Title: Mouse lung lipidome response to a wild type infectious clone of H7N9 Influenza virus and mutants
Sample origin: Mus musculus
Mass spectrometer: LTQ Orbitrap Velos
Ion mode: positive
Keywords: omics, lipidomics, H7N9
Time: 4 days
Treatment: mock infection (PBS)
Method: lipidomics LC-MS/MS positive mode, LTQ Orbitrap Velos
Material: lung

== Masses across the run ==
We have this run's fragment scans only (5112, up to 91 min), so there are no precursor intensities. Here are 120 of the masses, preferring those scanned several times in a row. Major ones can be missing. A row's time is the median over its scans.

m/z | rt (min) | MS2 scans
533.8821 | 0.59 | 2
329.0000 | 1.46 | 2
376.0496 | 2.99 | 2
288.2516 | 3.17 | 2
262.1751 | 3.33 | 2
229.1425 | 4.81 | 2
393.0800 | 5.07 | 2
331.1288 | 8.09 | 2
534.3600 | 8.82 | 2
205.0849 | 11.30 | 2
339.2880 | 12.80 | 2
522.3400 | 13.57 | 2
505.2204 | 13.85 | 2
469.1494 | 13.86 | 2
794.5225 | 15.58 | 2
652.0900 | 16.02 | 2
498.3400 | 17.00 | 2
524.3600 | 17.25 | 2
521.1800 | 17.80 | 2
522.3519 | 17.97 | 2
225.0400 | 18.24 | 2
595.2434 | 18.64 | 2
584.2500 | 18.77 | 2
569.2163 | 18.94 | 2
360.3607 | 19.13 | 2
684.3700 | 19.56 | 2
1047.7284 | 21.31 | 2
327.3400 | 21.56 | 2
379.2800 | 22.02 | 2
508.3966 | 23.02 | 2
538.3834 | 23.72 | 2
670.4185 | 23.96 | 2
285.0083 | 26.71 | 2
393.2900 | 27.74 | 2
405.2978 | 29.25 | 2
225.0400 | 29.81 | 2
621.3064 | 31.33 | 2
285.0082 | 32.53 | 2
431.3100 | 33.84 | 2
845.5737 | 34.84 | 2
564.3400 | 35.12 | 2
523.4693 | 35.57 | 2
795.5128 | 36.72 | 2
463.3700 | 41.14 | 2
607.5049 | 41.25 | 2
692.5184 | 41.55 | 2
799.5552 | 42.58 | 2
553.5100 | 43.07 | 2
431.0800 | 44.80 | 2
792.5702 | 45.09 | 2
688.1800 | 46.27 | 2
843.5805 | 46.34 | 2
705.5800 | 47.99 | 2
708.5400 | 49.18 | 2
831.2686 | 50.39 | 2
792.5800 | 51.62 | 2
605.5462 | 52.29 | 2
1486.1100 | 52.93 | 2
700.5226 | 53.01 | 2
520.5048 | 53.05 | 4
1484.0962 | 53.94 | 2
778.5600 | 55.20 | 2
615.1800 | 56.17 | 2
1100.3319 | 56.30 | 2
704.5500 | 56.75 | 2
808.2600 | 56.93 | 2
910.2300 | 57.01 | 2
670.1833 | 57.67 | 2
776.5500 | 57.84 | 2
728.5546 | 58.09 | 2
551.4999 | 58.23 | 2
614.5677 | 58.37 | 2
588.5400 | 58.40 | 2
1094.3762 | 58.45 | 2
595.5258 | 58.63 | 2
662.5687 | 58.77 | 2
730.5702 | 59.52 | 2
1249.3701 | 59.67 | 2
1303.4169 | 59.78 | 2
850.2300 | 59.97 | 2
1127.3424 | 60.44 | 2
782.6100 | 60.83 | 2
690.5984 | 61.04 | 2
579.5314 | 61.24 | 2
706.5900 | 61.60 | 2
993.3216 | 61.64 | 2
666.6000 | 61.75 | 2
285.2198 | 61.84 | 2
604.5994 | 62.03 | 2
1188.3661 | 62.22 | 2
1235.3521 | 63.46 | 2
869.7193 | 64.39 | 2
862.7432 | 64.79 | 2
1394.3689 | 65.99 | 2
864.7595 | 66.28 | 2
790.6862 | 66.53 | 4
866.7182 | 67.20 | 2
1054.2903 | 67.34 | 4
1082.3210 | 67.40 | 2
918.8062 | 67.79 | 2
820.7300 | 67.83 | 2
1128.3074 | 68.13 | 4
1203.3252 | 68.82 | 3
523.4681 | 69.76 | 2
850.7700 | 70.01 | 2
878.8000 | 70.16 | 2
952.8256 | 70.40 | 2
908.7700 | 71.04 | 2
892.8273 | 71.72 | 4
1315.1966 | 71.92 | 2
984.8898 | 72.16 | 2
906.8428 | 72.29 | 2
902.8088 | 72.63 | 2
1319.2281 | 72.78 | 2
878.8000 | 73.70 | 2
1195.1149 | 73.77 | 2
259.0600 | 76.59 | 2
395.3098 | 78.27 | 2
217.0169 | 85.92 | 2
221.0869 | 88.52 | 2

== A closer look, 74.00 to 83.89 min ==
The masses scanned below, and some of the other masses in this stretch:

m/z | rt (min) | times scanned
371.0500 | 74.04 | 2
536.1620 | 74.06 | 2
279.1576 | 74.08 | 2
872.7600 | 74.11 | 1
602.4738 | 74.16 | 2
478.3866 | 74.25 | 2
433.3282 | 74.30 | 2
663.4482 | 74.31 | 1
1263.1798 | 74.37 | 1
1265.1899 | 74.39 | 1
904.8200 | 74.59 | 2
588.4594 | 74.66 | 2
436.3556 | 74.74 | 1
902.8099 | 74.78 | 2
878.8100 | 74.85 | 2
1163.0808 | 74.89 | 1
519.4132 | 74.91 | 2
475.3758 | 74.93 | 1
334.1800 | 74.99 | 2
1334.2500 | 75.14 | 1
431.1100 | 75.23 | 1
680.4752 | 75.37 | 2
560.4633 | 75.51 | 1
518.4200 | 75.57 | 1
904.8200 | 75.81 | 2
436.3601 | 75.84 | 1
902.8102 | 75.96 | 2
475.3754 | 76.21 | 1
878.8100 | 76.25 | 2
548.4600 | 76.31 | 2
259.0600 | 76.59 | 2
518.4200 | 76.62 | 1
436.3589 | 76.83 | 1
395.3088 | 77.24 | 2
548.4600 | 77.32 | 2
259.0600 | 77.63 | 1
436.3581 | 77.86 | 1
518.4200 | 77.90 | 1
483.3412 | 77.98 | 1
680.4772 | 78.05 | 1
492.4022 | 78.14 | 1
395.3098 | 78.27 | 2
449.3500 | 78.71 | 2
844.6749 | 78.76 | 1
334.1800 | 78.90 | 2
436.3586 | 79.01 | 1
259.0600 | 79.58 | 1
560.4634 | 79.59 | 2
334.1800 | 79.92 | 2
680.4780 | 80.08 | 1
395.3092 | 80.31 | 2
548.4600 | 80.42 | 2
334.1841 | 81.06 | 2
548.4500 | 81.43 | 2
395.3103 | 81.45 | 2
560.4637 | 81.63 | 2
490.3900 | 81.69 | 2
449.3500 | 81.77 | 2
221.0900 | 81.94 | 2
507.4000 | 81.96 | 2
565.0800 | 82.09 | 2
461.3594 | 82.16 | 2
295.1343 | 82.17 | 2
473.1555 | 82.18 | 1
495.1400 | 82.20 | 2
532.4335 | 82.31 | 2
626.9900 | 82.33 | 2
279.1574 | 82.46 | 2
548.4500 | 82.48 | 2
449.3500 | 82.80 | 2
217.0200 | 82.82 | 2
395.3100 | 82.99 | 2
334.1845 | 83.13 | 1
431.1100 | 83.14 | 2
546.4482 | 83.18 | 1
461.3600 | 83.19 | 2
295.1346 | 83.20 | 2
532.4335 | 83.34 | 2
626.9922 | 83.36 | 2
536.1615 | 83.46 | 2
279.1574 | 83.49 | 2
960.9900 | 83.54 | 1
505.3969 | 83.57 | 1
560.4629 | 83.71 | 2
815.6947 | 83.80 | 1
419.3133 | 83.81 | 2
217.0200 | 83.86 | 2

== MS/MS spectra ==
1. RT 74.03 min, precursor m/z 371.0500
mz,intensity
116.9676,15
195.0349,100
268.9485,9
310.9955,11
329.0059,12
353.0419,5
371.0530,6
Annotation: Likely metal adduct ion. A better scan would help confirm this.

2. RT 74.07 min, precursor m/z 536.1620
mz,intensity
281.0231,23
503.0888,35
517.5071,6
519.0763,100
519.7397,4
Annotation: Likely siloxane background ion. A better scan would help confirm this.

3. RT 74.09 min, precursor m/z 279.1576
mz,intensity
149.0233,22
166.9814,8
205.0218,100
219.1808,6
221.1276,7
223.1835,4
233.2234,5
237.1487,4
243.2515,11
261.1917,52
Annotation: Best ion formula, uncertain: C16H23O4+. Much of the strong signal is not assigned to this ion.

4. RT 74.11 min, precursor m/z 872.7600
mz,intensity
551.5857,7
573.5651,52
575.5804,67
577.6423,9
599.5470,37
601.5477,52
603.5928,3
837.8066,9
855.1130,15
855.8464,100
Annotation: Best ion formula, uncertain: C55H102NO6+. A better scan would help confirm this.

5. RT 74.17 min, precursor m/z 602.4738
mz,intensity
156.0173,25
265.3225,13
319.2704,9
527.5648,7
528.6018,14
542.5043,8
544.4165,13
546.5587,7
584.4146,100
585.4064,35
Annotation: Best ion formula, uncertain: C37H64NO5+. A better scan would help confirm this.

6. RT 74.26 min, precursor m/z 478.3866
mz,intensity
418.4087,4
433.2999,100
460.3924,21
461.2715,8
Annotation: Best ion formula, uncertain: C29H52NO4+. Another ion of the same compound would help confirm this. Much of the strong signal is not assigned to this ion.

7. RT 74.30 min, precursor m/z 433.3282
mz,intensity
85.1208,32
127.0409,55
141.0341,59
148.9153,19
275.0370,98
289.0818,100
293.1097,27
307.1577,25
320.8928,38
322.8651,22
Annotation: Best ion formula, uncertain: C27H45O4+. This spectrum alone may not be enough to confirm it. Much of the strong signal is not assigned to this ion.

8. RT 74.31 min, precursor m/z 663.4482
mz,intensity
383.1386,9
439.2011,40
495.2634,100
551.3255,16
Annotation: Likely Tris(2,4-di-tert-butylphenyl)phosphate, CC(C)(C)c1ccc(OP(=O)(Oc2ccc(C(C)(C)C)cc2C(C)(C)C)Oc2ccc(C(C)(C)C)cc2C(C)(C)C)c(C(C)(C)C)c1 or a close isomer (C42H63O4P, [M+H]+). Likely class: Organic phosphoric acids and derivatives.
Possible structures for C42H63O4P [M+H]+ (probability):
Tris(2,4-di-tert-butylphenyl)phosphate, CC(C)(C)c1ccc(OP(=O)(Oc2ccc(C(C)(C)C)cc2C(C)(C)C)Oc2ccc(C(C)(C)C)cc2C(C)(C)C)c(C(C)(C)C)c1 (0.43)
tris(3,5-ditert-butylphenyl) phosphate, CC(C)(C)c1cc(OP(=O)(Oc2cc(C(C)(C)C)cc(C(C)(C)C)c2)Oc2cc(C(C)(C)C)cc(C(C)(C)C)c2)cc(C(C)(C)C)c1 (0.03)
something else (0.54)
Peak formulas, by exact mass:
551.3255 C34H48O4P+ (loss of C8H16)
495.2634 C30H40O4P+ (loss of C12H24)
439.2011 C26H32O4P+
383.1386 C22H24O4P+

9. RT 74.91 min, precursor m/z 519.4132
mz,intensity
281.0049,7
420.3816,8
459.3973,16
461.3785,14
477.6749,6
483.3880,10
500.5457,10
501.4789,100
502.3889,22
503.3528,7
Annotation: Best ion formula, uncertain: C31H55N2O4+.

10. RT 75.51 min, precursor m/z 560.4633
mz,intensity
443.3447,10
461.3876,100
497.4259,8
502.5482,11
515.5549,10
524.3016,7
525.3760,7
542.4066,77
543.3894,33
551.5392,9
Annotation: Best ion formula, uncertain: C35H62NO4+. A better scan would help confirm this.

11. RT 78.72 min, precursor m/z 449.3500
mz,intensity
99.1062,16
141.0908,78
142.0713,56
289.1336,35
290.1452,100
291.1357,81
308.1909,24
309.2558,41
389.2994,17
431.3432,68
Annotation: Small ions: 141.0908 C8H13O2+.

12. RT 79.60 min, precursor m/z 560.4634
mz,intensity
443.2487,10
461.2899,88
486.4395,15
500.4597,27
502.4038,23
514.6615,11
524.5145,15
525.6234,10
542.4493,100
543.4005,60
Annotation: Best ion formula, uncertain: C35H62NO4+. A better scan would help confirm this.

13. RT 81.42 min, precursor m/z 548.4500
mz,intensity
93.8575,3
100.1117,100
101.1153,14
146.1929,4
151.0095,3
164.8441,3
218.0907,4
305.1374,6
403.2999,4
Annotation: Formula candidates: C30H62NO7+ 0.08. Small ions: 100.1117 C6H14N+.

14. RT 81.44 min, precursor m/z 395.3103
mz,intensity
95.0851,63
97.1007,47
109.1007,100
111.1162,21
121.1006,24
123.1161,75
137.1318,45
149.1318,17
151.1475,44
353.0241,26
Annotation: Small ions: 151.1475 C11H19+, 149.1318 C11H17+, 137.1318 C10H17+, 123.1161 C9H15+, 121.1006 C9H13+, 111.1162 C8H15+, 109.1007 C8H13+, 97.1007 C7H13+, 95.0851 C7H11+.

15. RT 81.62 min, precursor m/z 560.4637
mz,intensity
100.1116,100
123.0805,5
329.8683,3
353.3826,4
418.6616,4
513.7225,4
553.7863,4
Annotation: Best ion formula, uncertain: C35H62NO4+.
Peak formulas, by exact mass:
123.0805 C8H11O+
100.1116 C6H14N+

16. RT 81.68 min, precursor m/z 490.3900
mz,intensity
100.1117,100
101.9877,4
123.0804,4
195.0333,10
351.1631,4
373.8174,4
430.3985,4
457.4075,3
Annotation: Formula candidates: C27H56NO4S+ 0.33. Small ions: 100.1117 C6H14N+.

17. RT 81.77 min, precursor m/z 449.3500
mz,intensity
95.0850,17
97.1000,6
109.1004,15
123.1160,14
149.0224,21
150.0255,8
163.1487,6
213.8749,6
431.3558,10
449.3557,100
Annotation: Small ions: 123.1160 C9H15+, 109.1004 C8H13+, 97.1000 C7H13+, 95.0850 C7H11+.

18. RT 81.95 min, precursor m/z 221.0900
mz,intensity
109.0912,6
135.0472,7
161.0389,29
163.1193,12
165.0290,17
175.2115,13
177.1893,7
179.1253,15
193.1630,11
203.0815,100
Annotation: Formula candidates: C11H13N2O3+ 0.86. The first would be C11H12N2O3 as [M+H]+. If C11H13N2O3+: fragment formulas: 203.0815 C11H11N2O2+, 165.0290 C7H5N2O3+. Losses from the precursor: C4H8 to 165.0290.

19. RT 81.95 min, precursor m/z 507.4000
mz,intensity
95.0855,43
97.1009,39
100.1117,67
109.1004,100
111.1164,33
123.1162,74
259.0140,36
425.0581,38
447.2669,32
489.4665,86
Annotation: Small ions: 123.1162 C9H15+, 111.1164 C8H15+, 109.1004 C8H13+, 100.1117 C6H14N+, 97.1009 C7H13+, 95.0855 C7H11+.

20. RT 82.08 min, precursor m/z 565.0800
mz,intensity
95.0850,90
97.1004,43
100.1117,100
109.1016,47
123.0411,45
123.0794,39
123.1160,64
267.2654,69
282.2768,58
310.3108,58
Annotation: Best ion formula, uncertain: C16H27N2O16P2+.
Peak formulas, by exact mass:
123.1160 C9H15+
123.0794 C8H11O+
109.1016 C8H13+
100.1117 C6H14N+
97.1004 C7H13+
95.0850 C7H11+

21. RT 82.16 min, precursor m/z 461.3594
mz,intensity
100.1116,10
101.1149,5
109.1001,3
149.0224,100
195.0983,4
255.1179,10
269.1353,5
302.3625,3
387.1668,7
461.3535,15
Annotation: Best ion formula, uncertain: C29H49O4+. This spectrum alone may not be enough to confirm it.
Peak formulas, by exact mass:
149.0224 C8H5O3+

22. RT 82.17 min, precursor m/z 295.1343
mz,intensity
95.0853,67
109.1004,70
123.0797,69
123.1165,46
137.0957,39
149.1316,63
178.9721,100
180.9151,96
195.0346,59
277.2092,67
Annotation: Small ions: 149.1316 C11H17+, 137.0957 C9H13O+, 123.1165 C9H15+, 109.1004 C8H13+, 95.0853 C7H11+.

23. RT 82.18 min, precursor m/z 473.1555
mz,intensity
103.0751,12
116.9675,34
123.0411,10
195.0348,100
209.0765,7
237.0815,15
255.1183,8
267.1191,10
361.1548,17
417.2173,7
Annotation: Small ions: 103.0751 C5H11O2+.

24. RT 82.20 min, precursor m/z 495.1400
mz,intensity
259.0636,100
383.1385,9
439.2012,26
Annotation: Formula candidates: C22H27N2O9S+ 0.10.

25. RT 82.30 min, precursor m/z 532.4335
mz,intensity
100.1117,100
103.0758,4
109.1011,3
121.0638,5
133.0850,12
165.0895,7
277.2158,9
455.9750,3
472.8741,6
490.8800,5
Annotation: Best ion formula, uncertain: C33H58NO4+. A better scan would help confirm this.
Peak formulas, by exact mass:
277.2158 C18H29O2+
165.0895 C10H13O2+
121.0638 C8H9O+
100.1117 C6H14N+

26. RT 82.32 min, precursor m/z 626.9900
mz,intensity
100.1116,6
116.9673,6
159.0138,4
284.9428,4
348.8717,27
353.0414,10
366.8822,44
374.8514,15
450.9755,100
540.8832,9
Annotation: Likely inorganic or metal-containing ion.

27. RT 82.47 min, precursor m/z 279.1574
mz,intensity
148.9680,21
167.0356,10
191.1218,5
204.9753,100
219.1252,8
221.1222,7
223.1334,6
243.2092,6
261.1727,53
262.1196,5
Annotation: Ion formula C16H23O4+; adduct and structure open. A better scan would help confirm this. Much of the strong signal is not assigned to this ion.

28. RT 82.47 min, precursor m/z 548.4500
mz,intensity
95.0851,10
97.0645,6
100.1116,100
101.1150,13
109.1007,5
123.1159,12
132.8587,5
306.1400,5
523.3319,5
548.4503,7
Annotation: Formula candidates: C30H62NO7+ 0.37. Small ions: 123.1159 C9H15+, 109.1007 C8H13+, 100.1116 C6H14N+, 97.0645 C6H9O+, 95.0851 C7H11+.

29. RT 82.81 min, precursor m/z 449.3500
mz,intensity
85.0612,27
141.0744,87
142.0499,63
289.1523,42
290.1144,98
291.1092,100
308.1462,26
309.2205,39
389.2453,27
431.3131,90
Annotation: Small ions: 142.0499 C6H8NO3+.

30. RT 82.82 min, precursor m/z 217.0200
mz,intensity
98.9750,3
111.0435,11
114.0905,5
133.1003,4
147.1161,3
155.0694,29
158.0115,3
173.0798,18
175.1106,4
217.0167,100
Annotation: Not annotated.

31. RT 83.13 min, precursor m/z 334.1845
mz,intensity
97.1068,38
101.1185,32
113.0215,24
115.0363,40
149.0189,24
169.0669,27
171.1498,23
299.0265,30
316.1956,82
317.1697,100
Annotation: Not annotated.

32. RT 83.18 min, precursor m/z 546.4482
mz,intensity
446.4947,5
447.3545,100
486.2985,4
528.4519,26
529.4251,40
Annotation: Best ion formula, uncertain: C34H60NO4+. A better scan would help confirm this. Much of the strong signal is not assigned to this ion.

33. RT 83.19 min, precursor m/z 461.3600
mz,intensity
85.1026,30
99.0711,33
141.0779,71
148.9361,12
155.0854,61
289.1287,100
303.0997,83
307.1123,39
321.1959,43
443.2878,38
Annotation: Ion formula C29H49O4+; adduct and structure open. A better scan would help confirm this. Much of the strong signal is not assigned to this ion.

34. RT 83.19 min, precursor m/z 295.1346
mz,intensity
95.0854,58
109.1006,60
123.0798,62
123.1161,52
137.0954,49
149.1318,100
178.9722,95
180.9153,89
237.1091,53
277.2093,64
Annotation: Small ions: 149.1318 C11H17+, 137.0954 C9H13O+, 123.1161 C9H15+, 109.1006 C8H13+, 95.0854 C7H11+.

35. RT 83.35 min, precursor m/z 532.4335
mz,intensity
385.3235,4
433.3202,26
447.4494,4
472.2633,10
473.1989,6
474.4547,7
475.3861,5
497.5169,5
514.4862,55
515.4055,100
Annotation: Best ion formula, uncertain: C33H58NO4+.
Peak formulas, by exact mass:
515.4055 C33H55O4+ (loss of NH3)

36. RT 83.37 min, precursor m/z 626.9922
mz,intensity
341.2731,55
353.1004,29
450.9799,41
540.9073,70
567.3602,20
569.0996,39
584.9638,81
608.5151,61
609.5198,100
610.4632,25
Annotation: Likely inorganic or metal-containing ion. A better scan would help confirm this.

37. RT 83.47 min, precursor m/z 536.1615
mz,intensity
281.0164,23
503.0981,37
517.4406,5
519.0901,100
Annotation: Likely siloxane background ion. A better scan would help confirm this.

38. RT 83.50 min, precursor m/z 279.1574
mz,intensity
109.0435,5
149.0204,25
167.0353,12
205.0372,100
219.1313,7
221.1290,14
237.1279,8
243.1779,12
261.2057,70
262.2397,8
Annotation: Ion formula C16H23O4+; adduct and structure open. A better scan would help confirm this. Much of the strong signal is not assigned to this ion.

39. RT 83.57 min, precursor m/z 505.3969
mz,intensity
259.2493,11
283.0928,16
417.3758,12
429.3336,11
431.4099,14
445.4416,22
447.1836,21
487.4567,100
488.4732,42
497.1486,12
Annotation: Best ion formula, uncertain: C30H53N2O4+. A better scan would help confirm this. Much of the strong signal is not assigned to this ion.

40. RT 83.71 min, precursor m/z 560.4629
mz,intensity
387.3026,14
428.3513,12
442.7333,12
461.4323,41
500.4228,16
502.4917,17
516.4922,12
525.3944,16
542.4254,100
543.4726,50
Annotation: Best ion formula, uncertain: C35H62NO4+. A better scan would help confirm this.

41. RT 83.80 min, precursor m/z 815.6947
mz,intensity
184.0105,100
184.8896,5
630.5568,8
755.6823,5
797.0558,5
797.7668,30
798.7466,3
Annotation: Best ion formula, uncertain: C47H96N2O6P+.

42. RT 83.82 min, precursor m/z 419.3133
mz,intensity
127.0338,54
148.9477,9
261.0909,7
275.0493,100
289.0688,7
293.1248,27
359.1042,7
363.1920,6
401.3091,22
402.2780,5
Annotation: Best ion formula, uncertain: C26H43O4+. Much of the strong signal is not assigned to this ion.

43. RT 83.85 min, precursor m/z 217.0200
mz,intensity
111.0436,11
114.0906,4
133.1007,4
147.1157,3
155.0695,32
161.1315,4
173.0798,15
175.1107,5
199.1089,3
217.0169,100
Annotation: Unassigned.

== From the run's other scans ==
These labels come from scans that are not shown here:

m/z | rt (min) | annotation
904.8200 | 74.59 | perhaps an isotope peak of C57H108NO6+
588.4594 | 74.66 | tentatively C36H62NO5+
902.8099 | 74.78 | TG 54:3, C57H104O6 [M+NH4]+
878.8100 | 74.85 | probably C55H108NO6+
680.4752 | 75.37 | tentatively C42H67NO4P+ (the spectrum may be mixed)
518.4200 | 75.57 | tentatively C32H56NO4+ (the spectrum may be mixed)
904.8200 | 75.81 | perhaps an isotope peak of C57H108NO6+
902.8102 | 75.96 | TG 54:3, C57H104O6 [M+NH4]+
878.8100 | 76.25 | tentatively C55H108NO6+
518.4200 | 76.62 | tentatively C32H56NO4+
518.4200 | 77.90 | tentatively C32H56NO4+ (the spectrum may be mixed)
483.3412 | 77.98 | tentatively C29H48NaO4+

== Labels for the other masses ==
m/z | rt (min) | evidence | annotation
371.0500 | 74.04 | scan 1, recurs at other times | probably a metal adduct ion (perhaps background, or a peak's tail)
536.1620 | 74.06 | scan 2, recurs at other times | probably a siloxane background ion (perhaps background, or a peak's tail)
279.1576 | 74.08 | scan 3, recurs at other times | tentatively C16H23O4+ (the spectrum may be mixed) (perhaps background, or a peak's tail)
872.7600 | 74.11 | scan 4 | tentatively C55H102NO6+
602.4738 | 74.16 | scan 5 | tentatively C37H64NO5+
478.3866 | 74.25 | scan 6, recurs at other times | tentatively C29H52NO4+ (the spectrum may be mixed) (perhaps background, or a peak's tail)
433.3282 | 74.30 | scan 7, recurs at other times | tentatively C27H45O4+ (the spectrum may be mixed) (perhaps background, or a peak's tail)
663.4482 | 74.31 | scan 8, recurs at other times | likely Tris(2,4-di-tert-butylphenyl)phosphate or an isomer, C42H63O4P [M+H]+, usually a lab contaminant (perhaps background, or a peak's tail)
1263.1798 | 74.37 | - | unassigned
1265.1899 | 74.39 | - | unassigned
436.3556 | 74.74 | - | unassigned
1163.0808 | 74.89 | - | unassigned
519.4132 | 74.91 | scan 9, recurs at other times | tentatively C31H55N2O4+ (perhaps background, or a peak's tail)
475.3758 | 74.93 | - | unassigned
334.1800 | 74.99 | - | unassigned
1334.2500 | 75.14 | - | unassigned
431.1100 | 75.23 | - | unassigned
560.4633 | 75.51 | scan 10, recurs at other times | tentatively C35H62NO4+ (perhaps background, or a peak's tail)
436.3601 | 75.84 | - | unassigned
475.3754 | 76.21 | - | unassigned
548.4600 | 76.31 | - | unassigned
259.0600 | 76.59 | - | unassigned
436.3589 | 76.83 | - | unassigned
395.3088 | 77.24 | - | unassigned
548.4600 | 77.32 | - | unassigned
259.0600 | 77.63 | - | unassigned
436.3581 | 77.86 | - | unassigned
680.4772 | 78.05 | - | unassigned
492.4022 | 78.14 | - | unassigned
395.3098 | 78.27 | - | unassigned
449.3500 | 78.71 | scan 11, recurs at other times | unassigned (perhaps background, or a peak's tail)
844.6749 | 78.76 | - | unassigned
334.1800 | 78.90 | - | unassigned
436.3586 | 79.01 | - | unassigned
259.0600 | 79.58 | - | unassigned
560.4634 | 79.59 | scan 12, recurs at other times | tentatively C35H62NO4+ (perhaps background, or a peak's tail)
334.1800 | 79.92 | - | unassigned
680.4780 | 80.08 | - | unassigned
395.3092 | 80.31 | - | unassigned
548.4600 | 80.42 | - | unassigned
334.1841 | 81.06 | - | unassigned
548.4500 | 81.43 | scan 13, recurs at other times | unassigned (perhaps background, or a peak's tail)
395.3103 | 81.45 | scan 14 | unassigned
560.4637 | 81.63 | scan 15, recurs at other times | tentatively C35H62NO4+ (perhaps background, or a peak's tail)
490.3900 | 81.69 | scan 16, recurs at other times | unassigned (perhaps background, or a peak's tail)
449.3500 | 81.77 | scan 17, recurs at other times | unassigned (perhaps background, or a peak's tail)
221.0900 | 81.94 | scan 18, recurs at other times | unassigned (perhaps background, or a peak's tail)
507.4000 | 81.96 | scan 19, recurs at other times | unassigned (perhaps background, or a peak's tail)
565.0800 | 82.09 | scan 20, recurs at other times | tentatively C16H27N2O16P2+ (perhaps background, or a peak's tail)
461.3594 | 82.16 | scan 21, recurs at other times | tentatively C29H49O4+ (perhaps background, or a peak's tail)
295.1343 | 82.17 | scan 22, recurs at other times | unassigned (perhaps background, or a peak's tail)
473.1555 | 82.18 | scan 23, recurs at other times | unassigned (perhaps background, or a peak's tail)
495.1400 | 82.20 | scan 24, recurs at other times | unassigned (perhaps background, or a peak's tail)
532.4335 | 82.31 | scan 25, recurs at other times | tentatively C33H58NO4+ (perhaps background, or a peak's tail)
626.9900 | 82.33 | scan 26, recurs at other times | probably an inorganic or metal-containing ion (perhaps background, or a peak's tail)
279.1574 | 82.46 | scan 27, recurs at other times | probably C16H23O4+ (the spectrum may be mixed) (perhaps background, or a peak's tail)
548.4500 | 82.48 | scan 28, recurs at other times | unassigned (perhaps background, or a peak's tail)
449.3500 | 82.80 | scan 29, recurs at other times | unassigned (perhaps background, or a peak's tail)
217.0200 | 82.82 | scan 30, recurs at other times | unassigned (perhaps background, or a peak's tail)
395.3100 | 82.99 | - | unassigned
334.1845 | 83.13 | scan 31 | unassigned
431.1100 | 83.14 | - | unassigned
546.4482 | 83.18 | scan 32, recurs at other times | tentatively C34H60NO4+ (the spectrum may be mixed) (perhaps background, or a peak's tail)
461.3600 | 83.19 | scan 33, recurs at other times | probably C29H49O4+ (the spectrum may be mixed) (perhaps background, or a peak's tail)
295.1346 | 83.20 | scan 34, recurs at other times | unassigned (perhaps background, or a peak's tail)
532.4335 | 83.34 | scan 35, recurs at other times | tentatively C33H58NO4+ (perhaps background, or a peak's tail)
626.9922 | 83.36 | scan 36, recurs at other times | probably an inorganic or metal-containing ion (perhaps background, or a peak's tail)
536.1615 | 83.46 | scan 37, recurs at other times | probably a siloxane background ion (perhaps background, or a peak's tail)
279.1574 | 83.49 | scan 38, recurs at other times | probably C16H23O4+ (the spectrum may be mixed) (perhaps background, or a peak's tail)
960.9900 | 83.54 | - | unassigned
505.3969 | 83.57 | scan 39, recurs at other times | tentatively C30H53N2O4+ (the spectrum may be mixed) (perhaps background, or a peak's tail)
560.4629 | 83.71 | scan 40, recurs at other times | tentatively C35H62NO4+ (perhaps background, or a peak's tail)
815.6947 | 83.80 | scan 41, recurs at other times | tentatively C47H96N2O6P+ (perhaps background, or a peak's tail)
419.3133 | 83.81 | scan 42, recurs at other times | tentatively C26H43O4+ (the spectrum may be mixed) (perhaps background, or a peak's tail)
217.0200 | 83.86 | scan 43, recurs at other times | unassigned (perhaps background, or a peak's tail)